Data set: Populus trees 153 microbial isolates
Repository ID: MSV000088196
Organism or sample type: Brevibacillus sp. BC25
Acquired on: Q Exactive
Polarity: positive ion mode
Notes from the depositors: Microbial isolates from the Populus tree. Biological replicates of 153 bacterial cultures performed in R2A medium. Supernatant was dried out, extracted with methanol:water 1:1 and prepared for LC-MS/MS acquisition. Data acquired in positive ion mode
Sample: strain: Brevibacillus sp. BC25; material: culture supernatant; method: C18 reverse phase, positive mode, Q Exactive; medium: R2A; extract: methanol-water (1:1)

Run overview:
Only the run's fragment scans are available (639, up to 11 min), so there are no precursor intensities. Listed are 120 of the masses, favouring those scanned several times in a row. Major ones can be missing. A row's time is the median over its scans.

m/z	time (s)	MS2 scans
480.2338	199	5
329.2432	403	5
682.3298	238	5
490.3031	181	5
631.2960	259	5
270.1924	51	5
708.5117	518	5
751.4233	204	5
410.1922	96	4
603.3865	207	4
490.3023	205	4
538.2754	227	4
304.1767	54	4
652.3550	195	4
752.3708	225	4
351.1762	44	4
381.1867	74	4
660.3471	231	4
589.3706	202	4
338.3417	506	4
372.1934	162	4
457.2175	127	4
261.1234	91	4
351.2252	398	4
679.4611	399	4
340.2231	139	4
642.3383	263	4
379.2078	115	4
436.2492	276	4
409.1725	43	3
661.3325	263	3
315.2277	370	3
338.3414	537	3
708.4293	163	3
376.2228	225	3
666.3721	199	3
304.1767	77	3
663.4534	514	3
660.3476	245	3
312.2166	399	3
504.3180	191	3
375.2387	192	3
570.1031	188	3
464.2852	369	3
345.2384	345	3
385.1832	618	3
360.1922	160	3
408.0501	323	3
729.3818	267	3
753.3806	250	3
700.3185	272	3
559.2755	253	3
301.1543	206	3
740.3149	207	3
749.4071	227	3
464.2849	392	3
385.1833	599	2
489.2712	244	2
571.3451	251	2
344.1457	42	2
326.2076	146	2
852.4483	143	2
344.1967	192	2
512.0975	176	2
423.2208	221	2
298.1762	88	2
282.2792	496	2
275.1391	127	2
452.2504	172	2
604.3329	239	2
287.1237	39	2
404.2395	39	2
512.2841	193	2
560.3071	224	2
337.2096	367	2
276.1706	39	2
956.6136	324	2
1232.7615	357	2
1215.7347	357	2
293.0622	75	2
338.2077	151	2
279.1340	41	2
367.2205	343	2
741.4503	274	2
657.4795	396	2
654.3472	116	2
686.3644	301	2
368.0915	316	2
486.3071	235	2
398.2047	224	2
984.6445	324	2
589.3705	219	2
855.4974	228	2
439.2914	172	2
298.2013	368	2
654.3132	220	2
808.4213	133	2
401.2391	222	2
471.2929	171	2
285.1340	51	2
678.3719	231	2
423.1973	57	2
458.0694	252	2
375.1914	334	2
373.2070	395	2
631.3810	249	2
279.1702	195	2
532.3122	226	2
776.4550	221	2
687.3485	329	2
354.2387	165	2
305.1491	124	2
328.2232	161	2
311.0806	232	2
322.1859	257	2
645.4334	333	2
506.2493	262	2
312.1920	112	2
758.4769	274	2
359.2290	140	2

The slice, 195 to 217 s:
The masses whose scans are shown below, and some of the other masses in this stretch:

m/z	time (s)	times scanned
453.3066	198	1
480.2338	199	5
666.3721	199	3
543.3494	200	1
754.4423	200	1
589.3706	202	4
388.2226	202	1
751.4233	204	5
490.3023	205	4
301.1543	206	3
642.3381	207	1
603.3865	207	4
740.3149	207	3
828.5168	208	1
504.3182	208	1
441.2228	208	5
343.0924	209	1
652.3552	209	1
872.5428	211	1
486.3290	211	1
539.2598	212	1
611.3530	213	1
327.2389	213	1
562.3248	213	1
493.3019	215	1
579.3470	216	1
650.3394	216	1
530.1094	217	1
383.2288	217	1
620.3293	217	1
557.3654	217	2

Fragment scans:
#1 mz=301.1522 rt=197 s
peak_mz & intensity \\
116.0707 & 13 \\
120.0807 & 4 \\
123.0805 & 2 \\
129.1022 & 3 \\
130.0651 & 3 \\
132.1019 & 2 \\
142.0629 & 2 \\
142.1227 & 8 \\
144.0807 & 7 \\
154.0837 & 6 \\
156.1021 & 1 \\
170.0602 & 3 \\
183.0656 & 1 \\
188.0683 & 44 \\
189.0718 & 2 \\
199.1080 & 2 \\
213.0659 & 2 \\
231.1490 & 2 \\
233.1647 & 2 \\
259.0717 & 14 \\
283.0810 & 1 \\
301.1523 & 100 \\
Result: C15H22N2NaO3+; most likely C15H22N2O3 as [M+Na]+. No structure assigned. Estimated probability 0.77.
Peak formulas, by exact mass:
- 116.0707: C5H10NO2+
- 120.0807: C8H10N+
- 129.1022: C6H13N2O+
- 130.0651: C9H8N+
- 132.1019: C6H14NO2+
- 142.0629: C8H9NNa+
- 142.1227: C8H16NO+
- 144.0807: C10H10N+
- 154.0837: C6H13NNaO2+
- 188.0683: C9H11NNaO2+
- 199.1080: C9H15N2O3+
- 231.1490: C14H19N2O+ loss of CH3NaO2
- 233.1647: C14H21N2O+ loss of CHNaO2
- 301.1523: C15H22N2NaO3+ (precursor)

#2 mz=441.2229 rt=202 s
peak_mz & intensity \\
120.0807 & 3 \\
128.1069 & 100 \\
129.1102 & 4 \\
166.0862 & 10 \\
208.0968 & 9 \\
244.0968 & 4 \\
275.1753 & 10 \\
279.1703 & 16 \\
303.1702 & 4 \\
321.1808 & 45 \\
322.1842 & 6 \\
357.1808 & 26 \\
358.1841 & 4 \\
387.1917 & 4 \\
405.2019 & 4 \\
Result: C21H33N2O8+; most likely C21H32N2O8 as [M+H]+. No structure assigned. Estimated probability 0.87. Likely class: Carboxylic acids and derivatives.
Peak formulas, by exact mass:
- 128.1069: C7H14NO+
- 166.0862: C9H12NO2+
- 208.0968: C11H14NO3+
- 275.1753: C16H23N2O2+
- 279.1703: C15H23N2O3+
- 321.1808: C17H25N2O4+
- 357.1808: C20H25N2O4+
- 405.2019: C21H29N2O6+ loss of 2 H2O
Possible structures for C21H32N2O8 [M+H]+ (probability):
- CC(C)CC(NC1OC(CO)C(O)C(O)C1O)C(=O)NC(Cc1ccccc1)C(=O)O (in silico) 11%
- something else 89%

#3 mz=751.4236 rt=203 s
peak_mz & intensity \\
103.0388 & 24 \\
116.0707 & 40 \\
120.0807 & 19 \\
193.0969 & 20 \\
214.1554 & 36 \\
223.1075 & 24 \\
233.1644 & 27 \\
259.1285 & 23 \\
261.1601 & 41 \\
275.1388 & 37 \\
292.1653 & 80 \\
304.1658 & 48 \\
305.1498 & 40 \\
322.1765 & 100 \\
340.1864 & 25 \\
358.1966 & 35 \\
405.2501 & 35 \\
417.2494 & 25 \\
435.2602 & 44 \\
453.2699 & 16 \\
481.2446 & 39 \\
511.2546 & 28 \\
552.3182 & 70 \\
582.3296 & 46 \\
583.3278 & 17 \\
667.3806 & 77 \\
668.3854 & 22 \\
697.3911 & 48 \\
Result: Losses from the precursor: 3 H2O to 697.3911. Fragments with one fitting formula: 120.0807 C8H10N+, 116.0707 C5H10NO2+, 103.0388 C4H7O3+. Commonly read as 120.0807 (phenylalanine immonium), though other structures fit.

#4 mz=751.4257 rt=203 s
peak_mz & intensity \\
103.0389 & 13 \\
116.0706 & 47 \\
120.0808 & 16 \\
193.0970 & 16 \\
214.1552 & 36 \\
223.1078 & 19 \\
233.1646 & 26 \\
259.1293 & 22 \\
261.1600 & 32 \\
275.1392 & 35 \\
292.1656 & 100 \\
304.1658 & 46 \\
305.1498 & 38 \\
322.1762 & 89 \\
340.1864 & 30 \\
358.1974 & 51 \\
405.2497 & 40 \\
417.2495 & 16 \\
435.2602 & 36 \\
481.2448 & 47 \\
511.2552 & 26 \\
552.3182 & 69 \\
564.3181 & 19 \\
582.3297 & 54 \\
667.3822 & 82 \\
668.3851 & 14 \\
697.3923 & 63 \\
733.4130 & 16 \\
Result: Losses from the precursor: 3 H2O to 697.3923. Fragments with one fitting formula: 120.0808 C8H10N+, 116.0706 C5H10NO2+, 103.0389 C4H7O3+. Commonly read as 120.0808 (phenylalanine immonium), though other structures fit.

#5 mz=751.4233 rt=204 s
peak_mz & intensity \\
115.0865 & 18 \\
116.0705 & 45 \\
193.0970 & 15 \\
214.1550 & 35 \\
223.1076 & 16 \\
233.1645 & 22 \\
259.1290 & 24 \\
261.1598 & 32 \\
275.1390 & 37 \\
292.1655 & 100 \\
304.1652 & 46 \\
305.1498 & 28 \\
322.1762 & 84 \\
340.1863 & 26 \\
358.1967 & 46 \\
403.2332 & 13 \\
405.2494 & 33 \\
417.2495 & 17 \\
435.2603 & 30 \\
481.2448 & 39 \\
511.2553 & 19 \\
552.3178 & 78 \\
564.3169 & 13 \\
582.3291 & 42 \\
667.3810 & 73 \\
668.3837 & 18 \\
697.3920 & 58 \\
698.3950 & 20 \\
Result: Losses from the precursor: 3 H2O to 697.3920. Fragments with one fitting formula: 116.0705 C5H10NO2+, 115.0865 C5H11N2O+.

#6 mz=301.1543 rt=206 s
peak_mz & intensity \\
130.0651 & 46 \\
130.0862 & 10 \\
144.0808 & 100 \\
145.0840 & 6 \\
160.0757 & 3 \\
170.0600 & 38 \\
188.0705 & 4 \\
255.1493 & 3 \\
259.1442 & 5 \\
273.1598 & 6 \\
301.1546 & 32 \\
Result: The ion is C17H21N2O3+. Estimated probability 0.99.
Peak formulas, by exact mass:
- 130.0651: C9H8N+
- 130.0862: C6H12NO2+
- 144.0808: C10H10N+
- 170.0600: C11H8NO+
- 188.0705: C11H10NO2+
- 259.1442: C15H19N2O2+ loss of C2H2O
- 273.1598: C16H21N2O2+ loss of CO
- 301.1546: C17H21N2O3+ (precursor)

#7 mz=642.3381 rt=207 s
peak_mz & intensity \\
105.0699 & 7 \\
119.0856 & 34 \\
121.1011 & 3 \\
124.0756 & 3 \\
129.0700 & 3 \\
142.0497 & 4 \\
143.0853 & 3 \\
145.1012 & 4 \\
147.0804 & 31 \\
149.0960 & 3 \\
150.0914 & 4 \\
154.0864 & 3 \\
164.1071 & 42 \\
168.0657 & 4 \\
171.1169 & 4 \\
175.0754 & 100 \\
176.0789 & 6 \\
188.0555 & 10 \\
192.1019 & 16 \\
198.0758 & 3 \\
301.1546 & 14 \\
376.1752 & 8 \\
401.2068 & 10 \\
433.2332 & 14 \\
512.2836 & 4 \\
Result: Formula candidates: C34H48N3O9+, score 0.13. Fragments with one fitting formula: 164.1071 C10H14NO+, 119.0856 C9H11+, 105.0699 C8H9+.

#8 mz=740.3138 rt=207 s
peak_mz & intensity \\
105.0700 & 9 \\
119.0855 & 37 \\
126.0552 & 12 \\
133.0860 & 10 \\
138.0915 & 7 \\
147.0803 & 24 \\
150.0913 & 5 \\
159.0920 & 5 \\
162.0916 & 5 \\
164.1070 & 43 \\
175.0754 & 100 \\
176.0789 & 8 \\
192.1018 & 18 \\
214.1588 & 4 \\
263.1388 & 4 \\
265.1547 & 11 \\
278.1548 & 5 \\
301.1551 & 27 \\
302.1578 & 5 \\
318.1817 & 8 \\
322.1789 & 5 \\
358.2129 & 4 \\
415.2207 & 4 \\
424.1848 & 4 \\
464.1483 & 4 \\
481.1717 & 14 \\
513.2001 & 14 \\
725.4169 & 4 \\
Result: Fragments with one fitting formula: 164.1070 C10H14NO+, 150.0913 C9H12NO+, 138.0915 C8H12NO+, 133.0860 C6H13O3+, 126.0552 C6H8NO2+, 119.0855 C9H11+, 105.0700 C8H9+.

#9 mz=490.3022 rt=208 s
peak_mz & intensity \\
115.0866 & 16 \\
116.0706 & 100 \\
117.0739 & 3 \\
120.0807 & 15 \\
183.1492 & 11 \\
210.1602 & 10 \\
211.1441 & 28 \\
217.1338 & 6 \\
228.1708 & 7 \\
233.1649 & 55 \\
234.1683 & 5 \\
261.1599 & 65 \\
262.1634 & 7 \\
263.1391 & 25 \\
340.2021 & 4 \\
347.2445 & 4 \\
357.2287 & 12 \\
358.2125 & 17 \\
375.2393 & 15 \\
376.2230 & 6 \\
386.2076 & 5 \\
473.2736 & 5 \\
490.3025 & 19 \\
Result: C25H40N5O5+; most likely C25H39N5O5 as [M+H]+. No structure assigned. Estimated probability 1.00.
Peak formulas, by exact mass:
- 115.0866: C5H11N2O+
- 116.0706: C5H10NO2+
- 120.0807: C8H10N+
- 183.1492: C10H19N2O+
- 210.1602: C11H20N3O+
- 211.1441: C11H19N2O2+
- 217.1338: C13H17N2O+
- 228.1708: C11H22N3O2+
- 233.1649: C14H21N2O+
- 261.1599: C15H21N2O2+
- 263.1391: C14H19N2O3+
- 340.2021: C20H26N3O2+
- 357.2287: C20H29N4O2+
- 358.2125: C20H28N3O3+
- 375.2393: C20H31N4O3+
- 376.2230: C20H30N3O4+
- 386.2076: C21H28N3O4+
- 490.3025: C25H40N5O5+ (precursor)

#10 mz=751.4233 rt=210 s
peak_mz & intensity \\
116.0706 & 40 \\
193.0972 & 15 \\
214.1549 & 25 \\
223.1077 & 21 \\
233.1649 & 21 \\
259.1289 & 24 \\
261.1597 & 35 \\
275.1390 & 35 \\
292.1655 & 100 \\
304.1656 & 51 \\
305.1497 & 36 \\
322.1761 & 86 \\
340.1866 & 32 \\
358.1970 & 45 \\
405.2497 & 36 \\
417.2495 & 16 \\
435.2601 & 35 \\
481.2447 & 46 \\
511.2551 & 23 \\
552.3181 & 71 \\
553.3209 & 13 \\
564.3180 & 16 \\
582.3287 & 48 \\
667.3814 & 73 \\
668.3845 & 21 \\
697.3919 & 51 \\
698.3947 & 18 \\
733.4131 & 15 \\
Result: Losses from the precursor: H2O to 733.4131, 3 H2O to 697.3919. Fragments with one fitting formula: 116.0706 C5H10NO2+.

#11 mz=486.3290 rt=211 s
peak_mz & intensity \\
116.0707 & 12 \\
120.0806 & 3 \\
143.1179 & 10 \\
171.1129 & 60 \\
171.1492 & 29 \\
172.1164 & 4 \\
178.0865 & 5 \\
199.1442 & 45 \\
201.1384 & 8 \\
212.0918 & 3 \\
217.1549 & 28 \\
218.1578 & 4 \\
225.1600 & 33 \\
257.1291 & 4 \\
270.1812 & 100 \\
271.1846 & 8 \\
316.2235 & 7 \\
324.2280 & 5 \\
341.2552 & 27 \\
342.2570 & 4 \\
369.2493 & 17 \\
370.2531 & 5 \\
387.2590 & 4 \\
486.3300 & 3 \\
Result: C23H44N5O6+; most likely C23H43N5O6 as [M+H]+. No structure assigned. Estimated probability 1.00.
Peak formulas, by exact mass:
- 116.0707: C5H10NO2+
- 143.1179: C7H15N2O+
- 171.1129: C8H15N2O2+
- 171.1492: C9H19N2O+
- 178.0865: C10H12NO2+
- 199.1442: C10H19N2O2+
- 201.1384: C13H17N2+
- 217.1549: C10H21N2O3+
- 225.1600: C12H21N2O2+
- 270.1812: C13H24N3O3+
- 316.2235: C15H30N3O4+
- 324.2280: C17H30N3O3+
- 341.2552: C17H33N4O3+
- 369.2493: C18H33N4O4+
- 486.3300: C23H44N5O6+ (precursor)

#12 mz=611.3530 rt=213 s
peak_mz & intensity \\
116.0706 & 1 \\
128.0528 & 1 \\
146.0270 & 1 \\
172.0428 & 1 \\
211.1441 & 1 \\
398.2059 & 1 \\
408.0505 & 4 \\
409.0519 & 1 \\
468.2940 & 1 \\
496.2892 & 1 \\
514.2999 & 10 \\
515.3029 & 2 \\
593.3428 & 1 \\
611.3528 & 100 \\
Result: Tentatively CC(C)CC(NC(=O)C(CCCN)NC(=O)C(N)C(C)C)C(=O)NC(Cc1ccccc1)C(=O)N1CCCC1C(=O)O or a related isomer (C30H48N6O6, [M+Na]+). Estimated probability 0.51. Likely class: Polypeptides. This ion alone may not settle the call.
Peak formulas, by exact mass:
- 116.0706: C5H10NO2+
- 211.1441: C11H19N2O2+
- 398.2059: C20H29N3NaO4+
- 468.2940: C24H39N5NaO3+
- 496.2892: C25H39N5NaO4+
- 514.2999: C25H41N5NaO5+ loss of C5H7NO
- 593.3428: C30H46N6NaO5+ loss of H2O
- 611.3528: C30H48N6NaO6+ (precursor)

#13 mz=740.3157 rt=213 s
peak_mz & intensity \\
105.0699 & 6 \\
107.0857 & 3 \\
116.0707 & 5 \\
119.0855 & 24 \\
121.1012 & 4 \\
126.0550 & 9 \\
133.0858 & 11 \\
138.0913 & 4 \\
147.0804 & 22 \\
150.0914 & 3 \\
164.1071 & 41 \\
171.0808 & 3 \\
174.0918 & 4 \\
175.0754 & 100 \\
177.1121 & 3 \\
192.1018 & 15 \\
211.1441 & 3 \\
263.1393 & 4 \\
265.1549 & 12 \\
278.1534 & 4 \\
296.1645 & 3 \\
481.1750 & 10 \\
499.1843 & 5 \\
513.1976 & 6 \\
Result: Formula candidates: C39H47N3NaO10+, score 0.09. Fragments with one fitting formula: 164.1071 C10H14NO+, 133.0858 C6H13O3+, 126.0550 C6H8NO2+, 119.0855 C9H11+, 116.0707 C5H10NO2+, 105.0699 C8H9+.

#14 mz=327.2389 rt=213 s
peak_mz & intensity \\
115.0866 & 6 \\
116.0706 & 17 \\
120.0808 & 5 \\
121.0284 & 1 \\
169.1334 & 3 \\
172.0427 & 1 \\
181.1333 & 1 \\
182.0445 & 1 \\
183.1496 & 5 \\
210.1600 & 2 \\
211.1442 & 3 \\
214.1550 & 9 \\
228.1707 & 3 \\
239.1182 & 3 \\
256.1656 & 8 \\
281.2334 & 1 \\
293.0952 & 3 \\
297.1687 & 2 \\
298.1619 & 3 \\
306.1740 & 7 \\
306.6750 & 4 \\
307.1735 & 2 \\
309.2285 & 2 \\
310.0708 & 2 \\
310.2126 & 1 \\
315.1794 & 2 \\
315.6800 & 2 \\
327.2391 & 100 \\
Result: Ion formula probably C16H31N4O3+. Estimated probability 0.87.
Peak formulas, by exact mass:
- 115.0866: C5H11N2O+
- 116.0706: C5H10NO2+
- 120.0808: C8H10N+
- 121.0284: C7H5O2+
- 169.1334: C9H17N2O+
- 181.1333: C10H17N2O+
- 183.1496: C10H19N2O+
- 210.1600: C11H20N3O+
- 211.1442: C11H19N2O2+
- 214.1550: C10H20N3O2+
- 228.1707: C11H22N3O2+ loss of C5H9NO
- 256.1656: C12H22N3O3+ loss of C4H9N
- 281.2334: C15H29N4O+ loss of CH2O2
- 309.2285: C16H29N4O2+ loss of H2O
- 310.2126: C16H28N3O3+ loss of NH3
- 327.2391: C16H31N4O3+ (precursor)

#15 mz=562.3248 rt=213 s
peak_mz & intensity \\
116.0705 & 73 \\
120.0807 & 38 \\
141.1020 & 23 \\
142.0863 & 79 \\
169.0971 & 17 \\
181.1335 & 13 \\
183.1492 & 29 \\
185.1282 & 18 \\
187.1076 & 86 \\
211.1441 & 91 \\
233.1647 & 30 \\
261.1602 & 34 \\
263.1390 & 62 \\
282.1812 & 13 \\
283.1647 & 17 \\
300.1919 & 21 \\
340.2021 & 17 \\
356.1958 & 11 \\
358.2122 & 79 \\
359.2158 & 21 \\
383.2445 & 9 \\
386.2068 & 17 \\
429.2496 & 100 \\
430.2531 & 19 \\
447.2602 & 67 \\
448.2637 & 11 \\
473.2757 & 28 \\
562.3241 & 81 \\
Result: Ion formula probably C28H44N5O7+. Estimated probability 0.62.
Peak formulas, by exact mass:
- 116.0705: C5H10NO2+
- 120.0807: C8H10N+
- 141.1020: C7H13N2O+
- 142.0863: C7H12NO2+
- 169.0971: C8H13N2O2+
- 181.1335: C10H17N2O+
- 183.1492: C10H19N2O+
- 185.1282: C9H17N2O2+
- 187.1076: C8H15N2O3+
- 211.1441: C11H19N2O2+
- 233.1647: C14H21N2O+
- 261.1602: C15H21N2O2+
- 263.1390: C14H19N2O3+
- 282.1812: C14H24N3O3+
- 283.1647: C14H23N2O4+
- 300.1919: C14H26N3O4+
- 340.2021: C20H26N3O2+
- 356.1958: C20H26N3O3+
- 358.2122: C20H28N3O3+
- 386.2068: C21H28N3O4+
- 429.2496: C23H33N4O4+
- 447.2602: C23H35N4O5+
- 473.2757: C25H37N4O5+ loss of C3H7NO2
- 562.3241: C28H44N5O7+ (precursor)

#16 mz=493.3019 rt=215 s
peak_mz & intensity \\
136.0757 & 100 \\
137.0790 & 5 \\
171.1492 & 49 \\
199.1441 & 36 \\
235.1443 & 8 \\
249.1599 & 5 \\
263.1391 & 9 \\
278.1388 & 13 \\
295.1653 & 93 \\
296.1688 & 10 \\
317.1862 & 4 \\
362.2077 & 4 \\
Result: C25H41N4O6+; most likely C25H40N4O6 as [M+H]+. No structure assigned. Estimated probability 1.00.
Peak formulas, by exact mass:
- 136.0757: C8H10NO+
- 171.1492: C9H19N2O+
- 199.1441: C10H19N2O2+
- 235.1443: C13H19N2O2+
- 249.1599: C14H21N2O2+
- 263.1391: C14H19N2O3+
- 278.1388: C15H20NO4+
- 295.1653: C15H23N2O4+
- 317.1862: C18H25N2O3+

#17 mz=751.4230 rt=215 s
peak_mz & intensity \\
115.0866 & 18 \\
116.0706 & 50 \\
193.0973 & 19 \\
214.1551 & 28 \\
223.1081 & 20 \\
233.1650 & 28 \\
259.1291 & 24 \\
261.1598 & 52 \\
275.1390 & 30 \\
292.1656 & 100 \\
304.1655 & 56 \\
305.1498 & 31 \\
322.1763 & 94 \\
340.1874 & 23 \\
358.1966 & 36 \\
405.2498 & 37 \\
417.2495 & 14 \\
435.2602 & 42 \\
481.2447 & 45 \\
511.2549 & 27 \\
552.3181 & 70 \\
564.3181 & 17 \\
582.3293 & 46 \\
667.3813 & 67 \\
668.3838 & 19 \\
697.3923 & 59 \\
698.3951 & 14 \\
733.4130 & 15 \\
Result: Losses from the precursor: H2O to 733.4130, 3 H2O to 697.3923. Fragments with one fitting formula: 116.0706 C5H10NO2+, 115.0866 C5H11N2O+.

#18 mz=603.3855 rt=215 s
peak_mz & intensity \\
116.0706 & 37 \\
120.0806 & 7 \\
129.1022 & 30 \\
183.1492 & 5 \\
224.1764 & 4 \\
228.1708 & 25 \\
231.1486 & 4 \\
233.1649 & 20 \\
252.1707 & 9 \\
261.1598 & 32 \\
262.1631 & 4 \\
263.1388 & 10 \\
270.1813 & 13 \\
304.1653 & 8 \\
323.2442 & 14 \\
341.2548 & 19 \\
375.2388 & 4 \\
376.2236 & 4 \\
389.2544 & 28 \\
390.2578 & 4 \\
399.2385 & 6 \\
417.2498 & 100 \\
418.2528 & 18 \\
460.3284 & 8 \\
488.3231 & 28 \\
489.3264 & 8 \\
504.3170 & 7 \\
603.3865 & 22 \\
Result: C31H51N6O6+; most likely C31H50N6O6 as [M+H]+. No structure assigned. Estimated probability 1.00. Likely class: Polypeptides.
Peak formulas, by exact mass:
- 116.0706: C5H10NO2+
- 120.0806: C8H10N+
- 129.1022: C6H13N2O+
- 183.1492: C10H19N2O+
- 228.1708: C11H22N3O2+
- 233.1649: C14H21N2O+
- 252.1707: C13H22N3O2+
- 261.1598: C15H21N2O2+
- 263.1388: C14H19N2O3+
- 270.1813: C13H24N3O3+
- 304.1653: C16H22N3O3+
- 341.2548: C17H33N4O3+
- 389.2544: C21H33N4O3+
- 399.2385: C22H31N4O3+
- 417.2498: C22H33N4O4+
- 460.3284: C25H42N5O3+
- 488.3231: C26H42N5O4+
- 504.3170: C26H42N5O5+ loss of C5H9NO
- 603.3865: C31H51N6O6+ (precursor)

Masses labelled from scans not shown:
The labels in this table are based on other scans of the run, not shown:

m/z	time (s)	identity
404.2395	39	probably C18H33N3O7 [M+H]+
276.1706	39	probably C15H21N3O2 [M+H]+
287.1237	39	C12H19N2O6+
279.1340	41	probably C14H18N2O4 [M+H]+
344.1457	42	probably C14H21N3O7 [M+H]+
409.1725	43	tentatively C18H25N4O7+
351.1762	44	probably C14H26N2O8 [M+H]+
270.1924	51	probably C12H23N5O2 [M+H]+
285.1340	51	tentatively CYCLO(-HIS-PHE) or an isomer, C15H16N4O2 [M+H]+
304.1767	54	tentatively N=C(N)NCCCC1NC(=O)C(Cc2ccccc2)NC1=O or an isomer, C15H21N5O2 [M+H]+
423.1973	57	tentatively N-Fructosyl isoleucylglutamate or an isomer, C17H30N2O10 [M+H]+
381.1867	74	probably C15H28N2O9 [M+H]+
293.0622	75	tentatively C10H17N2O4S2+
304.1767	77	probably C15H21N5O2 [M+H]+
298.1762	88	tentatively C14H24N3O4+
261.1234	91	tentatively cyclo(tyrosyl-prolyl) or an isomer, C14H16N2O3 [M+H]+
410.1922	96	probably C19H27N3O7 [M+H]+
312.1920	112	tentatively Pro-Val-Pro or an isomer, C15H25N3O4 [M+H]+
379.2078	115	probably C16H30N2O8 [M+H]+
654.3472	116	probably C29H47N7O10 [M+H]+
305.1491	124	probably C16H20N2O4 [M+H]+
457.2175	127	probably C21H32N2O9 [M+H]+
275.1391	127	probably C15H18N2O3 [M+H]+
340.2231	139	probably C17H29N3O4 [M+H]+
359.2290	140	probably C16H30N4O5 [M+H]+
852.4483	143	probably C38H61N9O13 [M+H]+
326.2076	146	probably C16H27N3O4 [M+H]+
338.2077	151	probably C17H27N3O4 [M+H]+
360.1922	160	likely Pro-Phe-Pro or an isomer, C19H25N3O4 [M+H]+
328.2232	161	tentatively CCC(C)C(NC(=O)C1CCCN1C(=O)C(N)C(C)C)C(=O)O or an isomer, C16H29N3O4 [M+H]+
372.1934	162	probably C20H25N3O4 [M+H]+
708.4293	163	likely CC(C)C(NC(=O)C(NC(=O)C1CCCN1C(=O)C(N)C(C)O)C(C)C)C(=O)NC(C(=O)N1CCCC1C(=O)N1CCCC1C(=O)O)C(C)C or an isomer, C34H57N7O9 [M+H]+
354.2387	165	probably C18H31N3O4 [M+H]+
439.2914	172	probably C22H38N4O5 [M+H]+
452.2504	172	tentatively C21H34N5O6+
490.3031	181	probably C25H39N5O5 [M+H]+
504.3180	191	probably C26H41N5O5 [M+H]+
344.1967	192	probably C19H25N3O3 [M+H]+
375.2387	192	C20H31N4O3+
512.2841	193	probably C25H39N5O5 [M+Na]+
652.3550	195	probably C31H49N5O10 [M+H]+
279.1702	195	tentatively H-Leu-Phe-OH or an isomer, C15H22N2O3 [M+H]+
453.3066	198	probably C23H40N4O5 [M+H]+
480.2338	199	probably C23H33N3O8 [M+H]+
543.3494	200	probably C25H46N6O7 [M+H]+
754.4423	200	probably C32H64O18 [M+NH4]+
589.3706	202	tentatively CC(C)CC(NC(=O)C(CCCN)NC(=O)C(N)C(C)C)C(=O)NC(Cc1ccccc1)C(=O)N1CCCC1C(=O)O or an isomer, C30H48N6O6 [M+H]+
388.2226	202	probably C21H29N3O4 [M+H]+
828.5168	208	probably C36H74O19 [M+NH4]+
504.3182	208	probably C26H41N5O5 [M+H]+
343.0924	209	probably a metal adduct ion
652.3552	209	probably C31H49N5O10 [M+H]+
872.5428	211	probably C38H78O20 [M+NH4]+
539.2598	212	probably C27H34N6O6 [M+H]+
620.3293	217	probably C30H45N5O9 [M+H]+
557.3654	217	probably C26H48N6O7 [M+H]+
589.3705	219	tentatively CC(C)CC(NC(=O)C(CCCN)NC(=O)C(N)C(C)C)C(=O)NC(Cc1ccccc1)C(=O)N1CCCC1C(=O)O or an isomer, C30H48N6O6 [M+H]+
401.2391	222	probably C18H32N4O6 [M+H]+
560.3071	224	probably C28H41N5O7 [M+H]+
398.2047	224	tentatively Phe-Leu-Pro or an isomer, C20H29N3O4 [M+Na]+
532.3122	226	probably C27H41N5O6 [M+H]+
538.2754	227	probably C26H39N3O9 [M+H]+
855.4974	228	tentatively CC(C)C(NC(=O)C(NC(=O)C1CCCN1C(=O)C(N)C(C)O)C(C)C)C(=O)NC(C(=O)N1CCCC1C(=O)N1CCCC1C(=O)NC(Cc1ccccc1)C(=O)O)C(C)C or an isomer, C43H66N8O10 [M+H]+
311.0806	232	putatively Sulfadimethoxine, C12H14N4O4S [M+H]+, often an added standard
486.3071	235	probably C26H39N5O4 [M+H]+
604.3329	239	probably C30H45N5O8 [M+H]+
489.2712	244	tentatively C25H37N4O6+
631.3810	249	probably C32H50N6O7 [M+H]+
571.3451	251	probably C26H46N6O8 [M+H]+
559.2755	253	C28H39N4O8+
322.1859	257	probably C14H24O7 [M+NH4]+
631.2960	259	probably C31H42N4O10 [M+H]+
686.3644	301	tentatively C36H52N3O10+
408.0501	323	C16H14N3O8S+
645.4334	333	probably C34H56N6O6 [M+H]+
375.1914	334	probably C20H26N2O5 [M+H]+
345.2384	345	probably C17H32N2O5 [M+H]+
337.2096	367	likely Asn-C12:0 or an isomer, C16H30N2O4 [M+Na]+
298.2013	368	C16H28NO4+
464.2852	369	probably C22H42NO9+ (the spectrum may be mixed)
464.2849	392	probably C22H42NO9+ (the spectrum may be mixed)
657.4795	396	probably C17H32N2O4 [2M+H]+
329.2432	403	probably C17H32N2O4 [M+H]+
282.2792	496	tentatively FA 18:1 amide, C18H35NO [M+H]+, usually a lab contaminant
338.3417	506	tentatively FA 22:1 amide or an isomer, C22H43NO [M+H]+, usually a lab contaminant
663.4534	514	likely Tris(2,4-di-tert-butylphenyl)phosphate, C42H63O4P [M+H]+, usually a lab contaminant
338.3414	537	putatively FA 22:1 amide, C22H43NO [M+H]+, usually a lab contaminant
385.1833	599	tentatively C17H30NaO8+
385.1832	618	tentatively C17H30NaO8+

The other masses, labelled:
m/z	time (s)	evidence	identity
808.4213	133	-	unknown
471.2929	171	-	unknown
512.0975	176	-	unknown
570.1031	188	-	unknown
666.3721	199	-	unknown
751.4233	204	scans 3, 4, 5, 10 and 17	unknown
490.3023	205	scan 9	probably C25H39N5O5 [M+H]+
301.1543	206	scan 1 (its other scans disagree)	probably C15H22N2O3 [M+Na]+
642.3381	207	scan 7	unknown
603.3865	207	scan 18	probably C31H50N6O6 [M+H]+
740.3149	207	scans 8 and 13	unknown
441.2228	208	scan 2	probably C21H32N2O8 [M+H]+
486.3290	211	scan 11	probably C23H43N5O6 [M+H]+
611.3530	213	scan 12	tentatively CC(C)CC(NC(=O)C(CCCN)NC(=O)C(N)C(C)C)C(=O)NC(Cc1ccccc1)C(=O)N1CCCC1C(=O)O or an isomer, C30H48N6O6 [M+Na]+
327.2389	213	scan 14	tentatively C16H31N4O3+
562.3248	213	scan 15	tentatively C28H44N5O7+
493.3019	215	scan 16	probably C25H40N4O6 [M+H]+
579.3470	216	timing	probably [M+Na]+ of the molecule that gives 557.3654 (C26H48N6O7)
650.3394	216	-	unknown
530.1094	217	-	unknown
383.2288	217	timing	probably [M+H-H2O]+ of the molecule that gives 401.2391 (C18H32N4O6)
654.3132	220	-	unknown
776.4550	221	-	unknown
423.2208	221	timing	probably [M+Na]+ of the molecule that gives 401.2391 (C18H32N4O6)
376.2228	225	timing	probably [M+H]+ of the molecule that gives 398.2047 (tentatively Phe-Leu-Pro or an isomer)
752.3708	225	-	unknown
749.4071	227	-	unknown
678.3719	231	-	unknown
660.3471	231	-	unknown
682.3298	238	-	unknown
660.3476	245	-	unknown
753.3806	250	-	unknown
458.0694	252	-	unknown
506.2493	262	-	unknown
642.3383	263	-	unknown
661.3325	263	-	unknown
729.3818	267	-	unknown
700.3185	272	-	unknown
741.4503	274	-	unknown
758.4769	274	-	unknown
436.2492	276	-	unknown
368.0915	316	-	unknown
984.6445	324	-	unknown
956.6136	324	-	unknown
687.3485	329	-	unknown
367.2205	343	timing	probably [M+Na]+ of the molecule that gives 345.2384 (C17H32N2O5)
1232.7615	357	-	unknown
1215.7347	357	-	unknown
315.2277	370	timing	probably [M+H]+ of the molecule that gives 337.2096 (likely Asn-C12:0 or an isomer)
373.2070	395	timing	probably [M+2Na-H]+ of the molecule that gives 657.4795 (C17H32N2O4)
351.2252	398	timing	probably [M+Na]+ of the molecule that gives 329.2432 (C17H32N2O4)
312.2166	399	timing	probably [M+H-NH3]+ of the molecule that gives 329.2432 (C17H32N2O4)
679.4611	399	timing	probably [2M+Na]+ of the molecule that gives 329.2432 (C17H32N2O4)
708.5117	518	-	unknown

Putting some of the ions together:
- At 217 s, 2 masses probably come from one molecule, C26H48N6O7: 557.3654 [M+H]+ and 579.3470 [M+Na]+.
- At 222 s, 3 masses probably come from one molecule, C18H32N4O6: 401.2391 [M+H]+, 423.2208 [M+Na]+ and 383.2288 [M+H-H2O]+.
- At 224 s, 2 masses probably come from one molecule, tentatively Phe-Leu-Pro or an isomer (C20H29N3O4): 398.2047 [M+Na]+ and 376.2228 [M+H]+.
- At 345 s, 2 masses probably come from one molecule, C17H32N2O5: 345.2384 [M+H]+ and 367.2205 [M+Na]+.
- At 367 s, 2 masses probably come from one molecule, likely Asn-C12:0 or an isomer (C16H30N2O4): 337.2096 [M+Na]+ and 315.2277 [M+H]+.
- At 396 s, 2 masses probably come from one molecule, C17H32N2O4: 657.4795 [2M+H]+ and 373.2070 [M+2Na-H]+.
- At 403 s, 4 masses probably come from one molecule, C17H32N2O4: 329.2432 [M+H]+, 351.2252 [M+Na]+, 679.4611 [2M+Na]+ and 312.2166 [M+H-NH3]+.